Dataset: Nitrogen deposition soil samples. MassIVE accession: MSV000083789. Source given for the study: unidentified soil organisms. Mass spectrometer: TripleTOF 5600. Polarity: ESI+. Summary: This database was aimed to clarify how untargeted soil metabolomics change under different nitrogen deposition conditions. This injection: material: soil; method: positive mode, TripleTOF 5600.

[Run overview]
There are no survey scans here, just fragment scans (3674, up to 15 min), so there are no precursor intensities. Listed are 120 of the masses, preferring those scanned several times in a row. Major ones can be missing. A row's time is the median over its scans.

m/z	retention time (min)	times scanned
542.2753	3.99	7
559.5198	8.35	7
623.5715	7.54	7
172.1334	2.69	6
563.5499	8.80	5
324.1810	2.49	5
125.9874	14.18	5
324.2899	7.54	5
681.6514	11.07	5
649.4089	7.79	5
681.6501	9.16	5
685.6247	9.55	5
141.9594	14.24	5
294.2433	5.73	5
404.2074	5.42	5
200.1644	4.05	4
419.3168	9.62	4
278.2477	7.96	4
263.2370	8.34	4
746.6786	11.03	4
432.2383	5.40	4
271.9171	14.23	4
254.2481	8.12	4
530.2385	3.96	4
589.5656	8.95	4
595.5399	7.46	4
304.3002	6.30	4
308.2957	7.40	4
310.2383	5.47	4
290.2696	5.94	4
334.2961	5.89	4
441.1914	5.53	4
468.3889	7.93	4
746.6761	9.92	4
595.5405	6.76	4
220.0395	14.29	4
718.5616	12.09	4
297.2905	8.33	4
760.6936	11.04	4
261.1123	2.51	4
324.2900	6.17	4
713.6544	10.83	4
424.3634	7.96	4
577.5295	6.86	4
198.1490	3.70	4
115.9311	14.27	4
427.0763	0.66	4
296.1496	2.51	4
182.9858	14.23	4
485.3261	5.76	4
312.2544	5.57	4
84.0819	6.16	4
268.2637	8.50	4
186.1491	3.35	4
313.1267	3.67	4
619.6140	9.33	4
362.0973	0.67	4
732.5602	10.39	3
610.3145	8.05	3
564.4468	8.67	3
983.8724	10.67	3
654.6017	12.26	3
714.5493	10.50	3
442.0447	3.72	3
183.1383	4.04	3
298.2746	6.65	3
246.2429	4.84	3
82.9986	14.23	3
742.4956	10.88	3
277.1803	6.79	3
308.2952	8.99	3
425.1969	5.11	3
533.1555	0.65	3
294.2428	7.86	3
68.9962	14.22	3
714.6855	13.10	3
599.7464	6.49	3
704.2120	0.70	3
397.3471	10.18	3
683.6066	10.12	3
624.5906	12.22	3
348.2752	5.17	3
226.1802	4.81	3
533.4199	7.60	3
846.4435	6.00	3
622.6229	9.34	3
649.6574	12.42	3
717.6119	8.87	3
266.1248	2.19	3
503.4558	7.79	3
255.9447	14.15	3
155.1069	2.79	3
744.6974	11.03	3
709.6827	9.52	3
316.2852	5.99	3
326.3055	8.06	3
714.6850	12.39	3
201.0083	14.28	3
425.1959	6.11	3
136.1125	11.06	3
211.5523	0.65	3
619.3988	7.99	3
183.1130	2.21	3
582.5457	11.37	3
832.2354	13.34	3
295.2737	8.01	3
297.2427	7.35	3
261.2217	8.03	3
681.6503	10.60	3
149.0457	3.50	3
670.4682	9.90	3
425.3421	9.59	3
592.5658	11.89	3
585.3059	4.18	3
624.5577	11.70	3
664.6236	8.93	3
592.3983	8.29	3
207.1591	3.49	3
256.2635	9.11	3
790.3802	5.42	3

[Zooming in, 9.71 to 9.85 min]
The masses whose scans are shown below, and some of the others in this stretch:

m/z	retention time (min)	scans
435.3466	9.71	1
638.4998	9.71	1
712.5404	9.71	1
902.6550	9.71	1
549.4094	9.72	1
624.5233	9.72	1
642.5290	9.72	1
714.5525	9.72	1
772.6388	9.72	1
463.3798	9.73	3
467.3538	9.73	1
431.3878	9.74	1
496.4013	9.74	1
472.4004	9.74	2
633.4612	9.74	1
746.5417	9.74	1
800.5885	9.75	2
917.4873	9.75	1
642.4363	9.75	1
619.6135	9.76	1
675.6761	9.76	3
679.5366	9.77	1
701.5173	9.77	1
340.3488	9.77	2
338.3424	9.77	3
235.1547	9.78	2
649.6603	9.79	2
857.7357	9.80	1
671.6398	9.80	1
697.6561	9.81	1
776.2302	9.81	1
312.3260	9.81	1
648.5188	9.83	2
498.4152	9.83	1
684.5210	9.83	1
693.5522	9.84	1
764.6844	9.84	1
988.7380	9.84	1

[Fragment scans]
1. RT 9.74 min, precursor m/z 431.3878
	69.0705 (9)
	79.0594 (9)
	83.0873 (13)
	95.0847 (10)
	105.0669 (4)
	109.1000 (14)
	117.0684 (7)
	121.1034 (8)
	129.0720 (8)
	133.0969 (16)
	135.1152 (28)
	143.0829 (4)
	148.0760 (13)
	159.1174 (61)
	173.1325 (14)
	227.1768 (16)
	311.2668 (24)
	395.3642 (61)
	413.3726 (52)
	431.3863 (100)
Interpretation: The ion is C29H51O2+.

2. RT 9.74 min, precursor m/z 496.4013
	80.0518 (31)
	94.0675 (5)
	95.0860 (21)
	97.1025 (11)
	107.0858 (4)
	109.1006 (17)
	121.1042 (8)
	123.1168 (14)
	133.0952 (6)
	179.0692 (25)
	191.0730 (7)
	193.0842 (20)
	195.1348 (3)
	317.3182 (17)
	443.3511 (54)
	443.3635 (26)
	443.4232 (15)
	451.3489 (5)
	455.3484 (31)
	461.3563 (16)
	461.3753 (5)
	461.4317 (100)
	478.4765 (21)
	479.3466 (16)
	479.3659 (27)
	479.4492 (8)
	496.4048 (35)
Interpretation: Tentative composition C29H54NO5+.

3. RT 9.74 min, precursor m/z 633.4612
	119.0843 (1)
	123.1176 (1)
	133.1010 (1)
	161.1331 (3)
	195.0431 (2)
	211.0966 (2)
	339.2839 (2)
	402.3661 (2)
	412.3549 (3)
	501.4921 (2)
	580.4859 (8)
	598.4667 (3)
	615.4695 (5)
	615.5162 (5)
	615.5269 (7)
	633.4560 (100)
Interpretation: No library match. No confident formula. Low-mass fragments fit 161.1331 C12H17+, 123.1176 C9H15+.

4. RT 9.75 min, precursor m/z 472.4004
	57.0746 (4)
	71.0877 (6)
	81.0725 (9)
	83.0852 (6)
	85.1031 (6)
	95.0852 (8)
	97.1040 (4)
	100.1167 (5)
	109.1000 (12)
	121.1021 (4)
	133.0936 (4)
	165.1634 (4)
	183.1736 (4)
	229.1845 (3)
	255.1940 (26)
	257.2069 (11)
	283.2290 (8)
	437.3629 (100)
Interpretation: Tentative composition C27H54NO5+.
Peak assignments: 83.0852: C6H11+ | 95.0852: C7H11+ | 109.1000: C8H13+ | 121.1021: C9H13+ | 255.1940: C15H27O3+ | 283.2290: C17H31O3+ | 437.3629: C27H49O4+ (loss of H2O + NH3)

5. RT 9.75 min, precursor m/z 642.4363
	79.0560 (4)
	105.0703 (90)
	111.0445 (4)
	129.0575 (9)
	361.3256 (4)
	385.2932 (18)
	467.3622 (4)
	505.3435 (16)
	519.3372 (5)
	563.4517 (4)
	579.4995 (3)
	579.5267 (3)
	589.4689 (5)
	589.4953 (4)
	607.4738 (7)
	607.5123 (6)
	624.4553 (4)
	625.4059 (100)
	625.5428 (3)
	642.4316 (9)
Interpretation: Tentative composition C38H60NO7+. Estimated probability 0.51.
Peak assignments: 79.0560: C6H7+ | 105.0703: C8H9+ | 111.0445: C6H7O2+ | 385.2932: C22H41O5+ | 519.3372: C30H47O7+ | 625.4059: C38H57O7+ (loss of NH3) | 642.4316: precursor
Candidates for C38H56O7 [M+NH4]+, with the chance of each: CCCCCCCCCCCCCCCC(=O)OCC(O)C1OC(c2ccc(C)cc2)OC2COC(c3ccc(C)cc3)OC21 (in silico), p=0.10 | something else, p=0.90

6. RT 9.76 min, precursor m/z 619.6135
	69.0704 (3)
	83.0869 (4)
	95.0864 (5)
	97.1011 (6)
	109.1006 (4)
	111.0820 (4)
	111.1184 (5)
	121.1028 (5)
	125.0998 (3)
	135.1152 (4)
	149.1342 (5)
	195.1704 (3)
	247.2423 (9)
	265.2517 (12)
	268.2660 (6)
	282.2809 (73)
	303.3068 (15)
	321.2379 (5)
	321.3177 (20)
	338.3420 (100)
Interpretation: Likely formula C40H78N2O2 ([M+H]+, ion C40H79N2O2+). Estimated probability 0.74.
Peak assignments: 95.0864: C7H11+ | 97.1011: C7H13+ | 109.1006: C8H13+ | 111.1184: C8H15+ | 121.1028: C9H13+ | 149.1342: C11H17+ | 247.2423: C18H31+ | 265.2517: C18H33O+ | 268.2660: C17H34NO+ | 282.2809: C18H36NO+ | 303.3068: C22H39+ | 321.3177: C22H41O+ | 338.3420: C22H44NO+

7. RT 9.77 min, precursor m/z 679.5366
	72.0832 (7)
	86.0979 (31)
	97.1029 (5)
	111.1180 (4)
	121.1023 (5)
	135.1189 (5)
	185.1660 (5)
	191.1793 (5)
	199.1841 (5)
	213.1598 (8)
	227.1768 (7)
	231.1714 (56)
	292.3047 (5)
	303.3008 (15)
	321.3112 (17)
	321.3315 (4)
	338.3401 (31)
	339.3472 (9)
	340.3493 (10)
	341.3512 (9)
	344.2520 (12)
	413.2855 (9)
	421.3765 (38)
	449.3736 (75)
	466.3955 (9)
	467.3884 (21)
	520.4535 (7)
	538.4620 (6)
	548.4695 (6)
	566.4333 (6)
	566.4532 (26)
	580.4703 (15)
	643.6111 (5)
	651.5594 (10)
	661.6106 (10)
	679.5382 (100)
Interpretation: Likely formula C38H70N4O6 ([M+H]+, ion C38H71N4O6+). Estimated probability 0.76.
Peak assignments: 86.0979: C5H12N+ | 97.1029: C7H13+ | 111.1180: C8H15+ | 121.1023: C9H13+ | 185.1660: C10H21N2O+ | 191.1793: C14H23+ | 213.1598: C11H21N2O2+ | 227.1768: C12H23N2O2+ | 231.1714: C11H23N2O3+ | 303.3008: C17H39N2O2+ | 338.3401: C22H44NO+ | 339.3472: C20H43N4+ | 341.3512: C21H45N2O+ | 467.3884: C27H51N2O4+ | 566.4333: C35H56N3O3+ | 580.4703: C33H62N3O5+ (loss of C5H9NO) | 679.5382: precursor

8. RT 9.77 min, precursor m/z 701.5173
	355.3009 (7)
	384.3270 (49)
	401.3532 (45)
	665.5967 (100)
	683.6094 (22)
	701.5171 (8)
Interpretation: Appears at about the same time as scan 7, and the two masses fit one molecule, C38H70N4O6, as [M+H]+ there and [M+Na]+ here. That would make the ion C38H70N4NaO6+.

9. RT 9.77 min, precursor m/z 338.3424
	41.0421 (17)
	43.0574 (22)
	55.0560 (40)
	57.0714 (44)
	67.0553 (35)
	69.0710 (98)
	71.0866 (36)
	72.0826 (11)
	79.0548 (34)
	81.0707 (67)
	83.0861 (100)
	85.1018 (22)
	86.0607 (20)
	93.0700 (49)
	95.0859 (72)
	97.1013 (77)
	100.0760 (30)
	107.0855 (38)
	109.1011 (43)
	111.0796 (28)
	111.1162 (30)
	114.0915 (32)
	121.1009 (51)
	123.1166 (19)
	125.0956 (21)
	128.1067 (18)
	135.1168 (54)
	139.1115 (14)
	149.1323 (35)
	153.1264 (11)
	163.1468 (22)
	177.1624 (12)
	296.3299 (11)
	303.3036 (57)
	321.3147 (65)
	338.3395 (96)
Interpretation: The ion is C22H44NO+. Estimated probability 1.00. Class: Fatty Acyls.
Peak assignments: 57.0714: C4H9+ | 67.0553: C5H7+ | 69.0710: C5H9+ | 71.0866: C5H11+ | 79.0548: C6H7+ | 81.0707: C6H9+ | 83.0861: C6H11+ | 85.1018: C6H13+ | 86.0607: C4H8NO+ | 93.0700: C7H9+ | 95.0859: C7H11+ | 97.1013: C7H13+ | 100.0760: C5H10NO+ | 107.0855: C8H11+ | 109.1011: C8H13+ | 111.0796: C7H11O+ | 111.1162: C8H15+ | 114.0915: C6H12NO+ | 121.1009: C9H13+ | 123.1166: C9H15+ | 125.0956: C8H13O+ | 128.1067: C7H14NO+ | 135.1168: C10H15+ | 139.1115: C9H15O+ | 149.1323: C11H17+ | 153.1264: C10H17O+ | 296.3299: C20H42N+ (loss of C2H2O) | 303.3036: C22H39+ (loss of H2O + NH3) | 321.3147: C22H41O+ (loss of NH3) | 338.3395: precursor

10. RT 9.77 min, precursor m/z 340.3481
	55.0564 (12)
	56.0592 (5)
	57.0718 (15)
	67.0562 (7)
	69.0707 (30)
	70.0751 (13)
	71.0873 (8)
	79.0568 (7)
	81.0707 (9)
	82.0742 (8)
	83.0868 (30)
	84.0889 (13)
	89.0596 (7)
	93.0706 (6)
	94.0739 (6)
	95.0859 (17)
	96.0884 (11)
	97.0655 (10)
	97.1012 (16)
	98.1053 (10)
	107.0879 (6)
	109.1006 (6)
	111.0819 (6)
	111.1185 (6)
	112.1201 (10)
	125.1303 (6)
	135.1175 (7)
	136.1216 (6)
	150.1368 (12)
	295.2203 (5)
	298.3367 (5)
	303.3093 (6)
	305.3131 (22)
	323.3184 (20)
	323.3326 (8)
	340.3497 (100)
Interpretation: Tentative composition C22H44NO+. The selected precursor is its M+2 isotope peak.

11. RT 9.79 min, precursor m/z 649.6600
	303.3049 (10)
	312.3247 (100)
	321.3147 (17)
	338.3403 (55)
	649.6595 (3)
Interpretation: Tentative composition C42H85N2O2+. Estimated probability 0.62.
Peak assignments: 303.3049: C22H39+ | 312.3247: C20H42NO+ | 321.3147: C22H41O+ | 338.3403: C22H44NO+ | 649.6595: precursor

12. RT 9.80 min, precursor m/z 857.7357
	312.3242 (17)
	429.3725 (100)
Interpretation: Tentative composition C58H97O4+. Another ion of the same compound would help confirm this. Estimated probability 0.84.
Peak assignments: 429.3725: C29H49O2+

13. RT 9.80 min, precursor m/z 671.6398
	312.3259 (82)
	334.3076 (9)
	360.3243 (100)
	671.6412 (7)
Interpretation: Tentative composition C42H84N2NaO2+. Estimated probability 0.65.
Peak assignments: 312.3259: C20H42NO+ | 334.3076: C20H41NNaO+ | 671.6412: precursor
Candidates for C42H84N2O2 [M+Na]+, with the chance of each: N-[1-(icosanoylamino)ethyl]icosanamide, CCCCCCCCCCCCCCCCCCCC(=O)NC(C)NC(=O)CCCCCCCCCCCCCCCCCCC, p=0.46 | something else, p=0.54

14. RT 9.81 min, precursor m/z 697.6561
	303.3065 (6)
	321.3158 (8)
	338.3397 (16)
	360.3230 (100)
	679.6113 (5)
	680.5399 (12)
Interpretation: Tentatively the lipid FA 22:1 amide (C22H43NO, [2M+Na]+). Another ion of the same compound would help confirm this. Estimated probability 0.88.
Peak assignments: 303.3065: C22H39+ | 338.3397: C22H44NO+ | 360.3230: C22H43NNaO+

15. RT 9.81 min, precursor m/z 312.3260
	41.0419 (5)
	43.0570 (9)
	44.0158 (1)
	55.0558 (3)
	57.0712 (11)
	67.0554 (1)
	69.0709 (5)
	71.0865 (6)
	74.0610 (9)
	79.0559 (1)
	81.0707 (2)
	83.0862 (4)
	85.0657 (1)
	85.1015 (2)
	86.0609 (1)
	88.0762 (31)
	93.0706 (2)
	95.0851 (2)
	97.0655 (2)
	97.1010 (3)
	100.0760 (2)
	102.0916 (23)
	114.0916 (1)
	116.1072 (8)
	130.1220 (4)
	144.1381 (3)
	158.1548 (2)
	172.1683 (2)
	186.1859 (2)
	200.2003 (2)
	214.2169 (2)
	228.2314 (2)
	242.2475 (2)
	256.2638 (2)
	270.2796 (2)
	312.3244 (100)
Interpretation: The ion is C20H42NO+. Estimated probability 1.00. Class: Fatty Acyls.
Peak assignments: 55.0558: C4H7+ | 57.0712: C4H9+ | 69.0709: C5H9+ | 71.0865: C5H11+ | 74.0610: C3H8NO+ | 81.0707: C6H9+ | 83.0862: C6H11+ | 85.1015: C6H13+ | 88.0762: C4H10NO+ | 93.0706: C7H9+ | 95.0851: C7H11+ | 97.0655: C6H9O+ | 97.1010: C7H13+ | 100.0760: C5H10NO+ | 102.0916: C5H12NO+ | 116.1072: C6H14NO+ | 130.1220: C7H16NO+ | 144.1381: C8H18NO+ | 158.1548: C9H20NO+ | 186.1859: C11H24NO+ | 200.2003: C12H26NO+ | 214.2169: C13H28NO+ (loss of C7H14) | 228.2314: C14H30NO+ (loss of C6H12) | 242.2475: C15H32NO+ (loss of C5H10) | 256.2638: C16H34NO+ (loss of C4H8) | 270.2796: C17H36NO+ (loss of C3H6) | 312.3244: precursor

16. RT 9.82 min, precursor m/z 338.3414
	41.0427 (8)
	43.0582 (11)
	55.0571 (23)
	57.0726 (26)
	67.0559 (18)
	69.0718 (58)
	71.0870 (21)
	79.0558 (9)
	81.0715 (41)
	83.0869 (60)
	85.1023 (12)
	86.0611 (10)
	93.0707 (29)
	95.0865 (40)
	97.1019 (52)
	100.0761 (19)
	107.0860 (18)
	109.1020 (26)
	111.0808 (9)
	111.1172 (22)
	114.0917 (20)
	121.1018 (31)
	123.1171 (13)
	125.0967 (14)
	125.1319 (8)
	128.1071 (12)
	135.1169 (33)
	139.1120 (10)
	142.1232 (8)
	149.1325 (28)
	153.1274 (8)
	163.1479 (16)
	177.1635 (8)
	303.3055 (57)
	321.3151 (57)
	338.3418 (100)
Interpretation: Appears at about the same time as scan 14, and the two masses fit one molecule, C22H43NO, as [2M+Na]+ there and [M+H]+ here. Lipid FA 22:1 amide (C22H43NO, [M+H]+), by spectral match. The chain is known only by its carbons and double bonds.
Peak assignments: 67.0559: C5H7+ | 71.0870: C5H11+ | 79.0558: C6H7+ | 81.0715: C6H9+ | 83.0869: C6H11+ | 85.1023: C6H13+ | 86.0611: C4H8NO+ | 93.0707: C7H9+ | 95.0865: C7H11+ | 97.1019: C7H13+ | 100.0761: C5H10NO+ | 107.0860: C8H11+ | 109.1020: C8H13+ | 111.0808: C7H11O+ | 111.1172: C8H15+ | 114.0917: C6H12NO+ | 121.1018: C9H13+ | 123.1171: C9H15+ | 125.0967: C8H13O+ | 125.1319: C9H17+ | 128.1071: C7H14NO+ | 135.1169: C10H15+ | 139.1120: C9H15O+ | 142.1232: C8H16NO+ | 149.1325: C11H17+ | 163.1479: C12H19+ | 177.1635: C13H21+ | 303.3055: C22H39+ (loss of H2O + NH3) | 321.3151: C22H41O+ (loss of NH3) | 338.3418: precursor

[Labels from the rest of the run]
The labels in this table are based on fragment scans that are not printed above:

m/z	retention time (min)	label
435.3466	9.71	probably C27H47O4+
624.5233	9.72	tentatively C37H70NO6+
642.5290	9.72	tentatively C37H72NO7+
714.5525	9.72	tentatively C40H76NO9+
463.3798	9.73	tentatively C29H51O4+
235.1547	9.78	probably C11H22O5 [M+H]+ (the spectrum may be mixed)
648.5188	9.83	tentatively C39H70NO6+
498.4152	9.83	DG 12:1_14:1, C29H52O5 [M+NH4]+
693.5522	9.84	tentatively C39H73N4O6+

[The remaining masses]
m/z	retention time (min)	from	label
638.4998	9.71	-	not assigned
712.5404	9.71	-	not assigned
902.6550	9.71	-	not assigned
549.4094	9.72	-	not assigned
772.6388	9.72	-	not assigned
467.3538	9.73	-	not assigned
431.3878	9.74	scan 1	probably C29H51O2+
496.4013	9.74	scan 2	tentatively C29H54NO5+
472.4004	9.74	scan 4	tentatively C27H54NO5+
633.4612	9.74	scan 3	not assigned
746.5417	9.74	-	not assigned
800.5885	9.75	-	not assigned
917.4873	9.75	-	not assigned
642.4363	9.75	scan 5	tentatively C38H60NO7+
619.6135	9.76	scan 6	probably C40H78N2O2 [M+H]+
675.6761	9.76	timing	probably [2M+H]+ of the molecule that gives 338.3424 (putatively FA 22:1 amide), usually a lab contaminant
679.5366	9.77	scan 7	probably C38H70N4O6 [M+H]+
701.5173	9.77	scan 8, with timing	probably [M+Na]+ of the molecule that gives 679.5366 (C38H70N4O6)
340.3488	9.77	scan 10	perhaps an isotope peak of C22H44NO+
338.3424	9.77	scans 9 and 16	putatively FA 22:1 amide, C22H43NO [M+H]+, usually a lab contaminant
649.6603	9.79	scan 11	tentatively C42H85N2O2+
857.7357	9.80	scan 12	tentatively C58H97O4+
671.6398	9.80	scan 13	tentatively C42H84N2NaO2+
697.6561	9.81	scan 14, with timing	probably [2M+Na]+ of the molecule that gives 338.3424 (putatively FA 22:1 amide), usually a lab contaminant
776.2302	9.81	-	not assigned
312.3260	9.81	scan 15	C20H42NO+
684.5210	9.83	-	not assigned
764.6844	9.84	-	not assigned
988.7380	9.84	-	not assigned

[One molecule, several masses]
- At 9.77 min, 2 masses probably come from one molecule, C38H70N4O6: 679.5366 [M+H]+ and 701.5173 [M+Na]+.
- At 9.77 min, 3 masses probably come from one molecule, putatively FA 22:1 amide (C22H43NO), usually a lab contaminant: 338.3424 [M+H]+, 675.6761 [2M+H]+ and 697.6561 [2M+Na]+.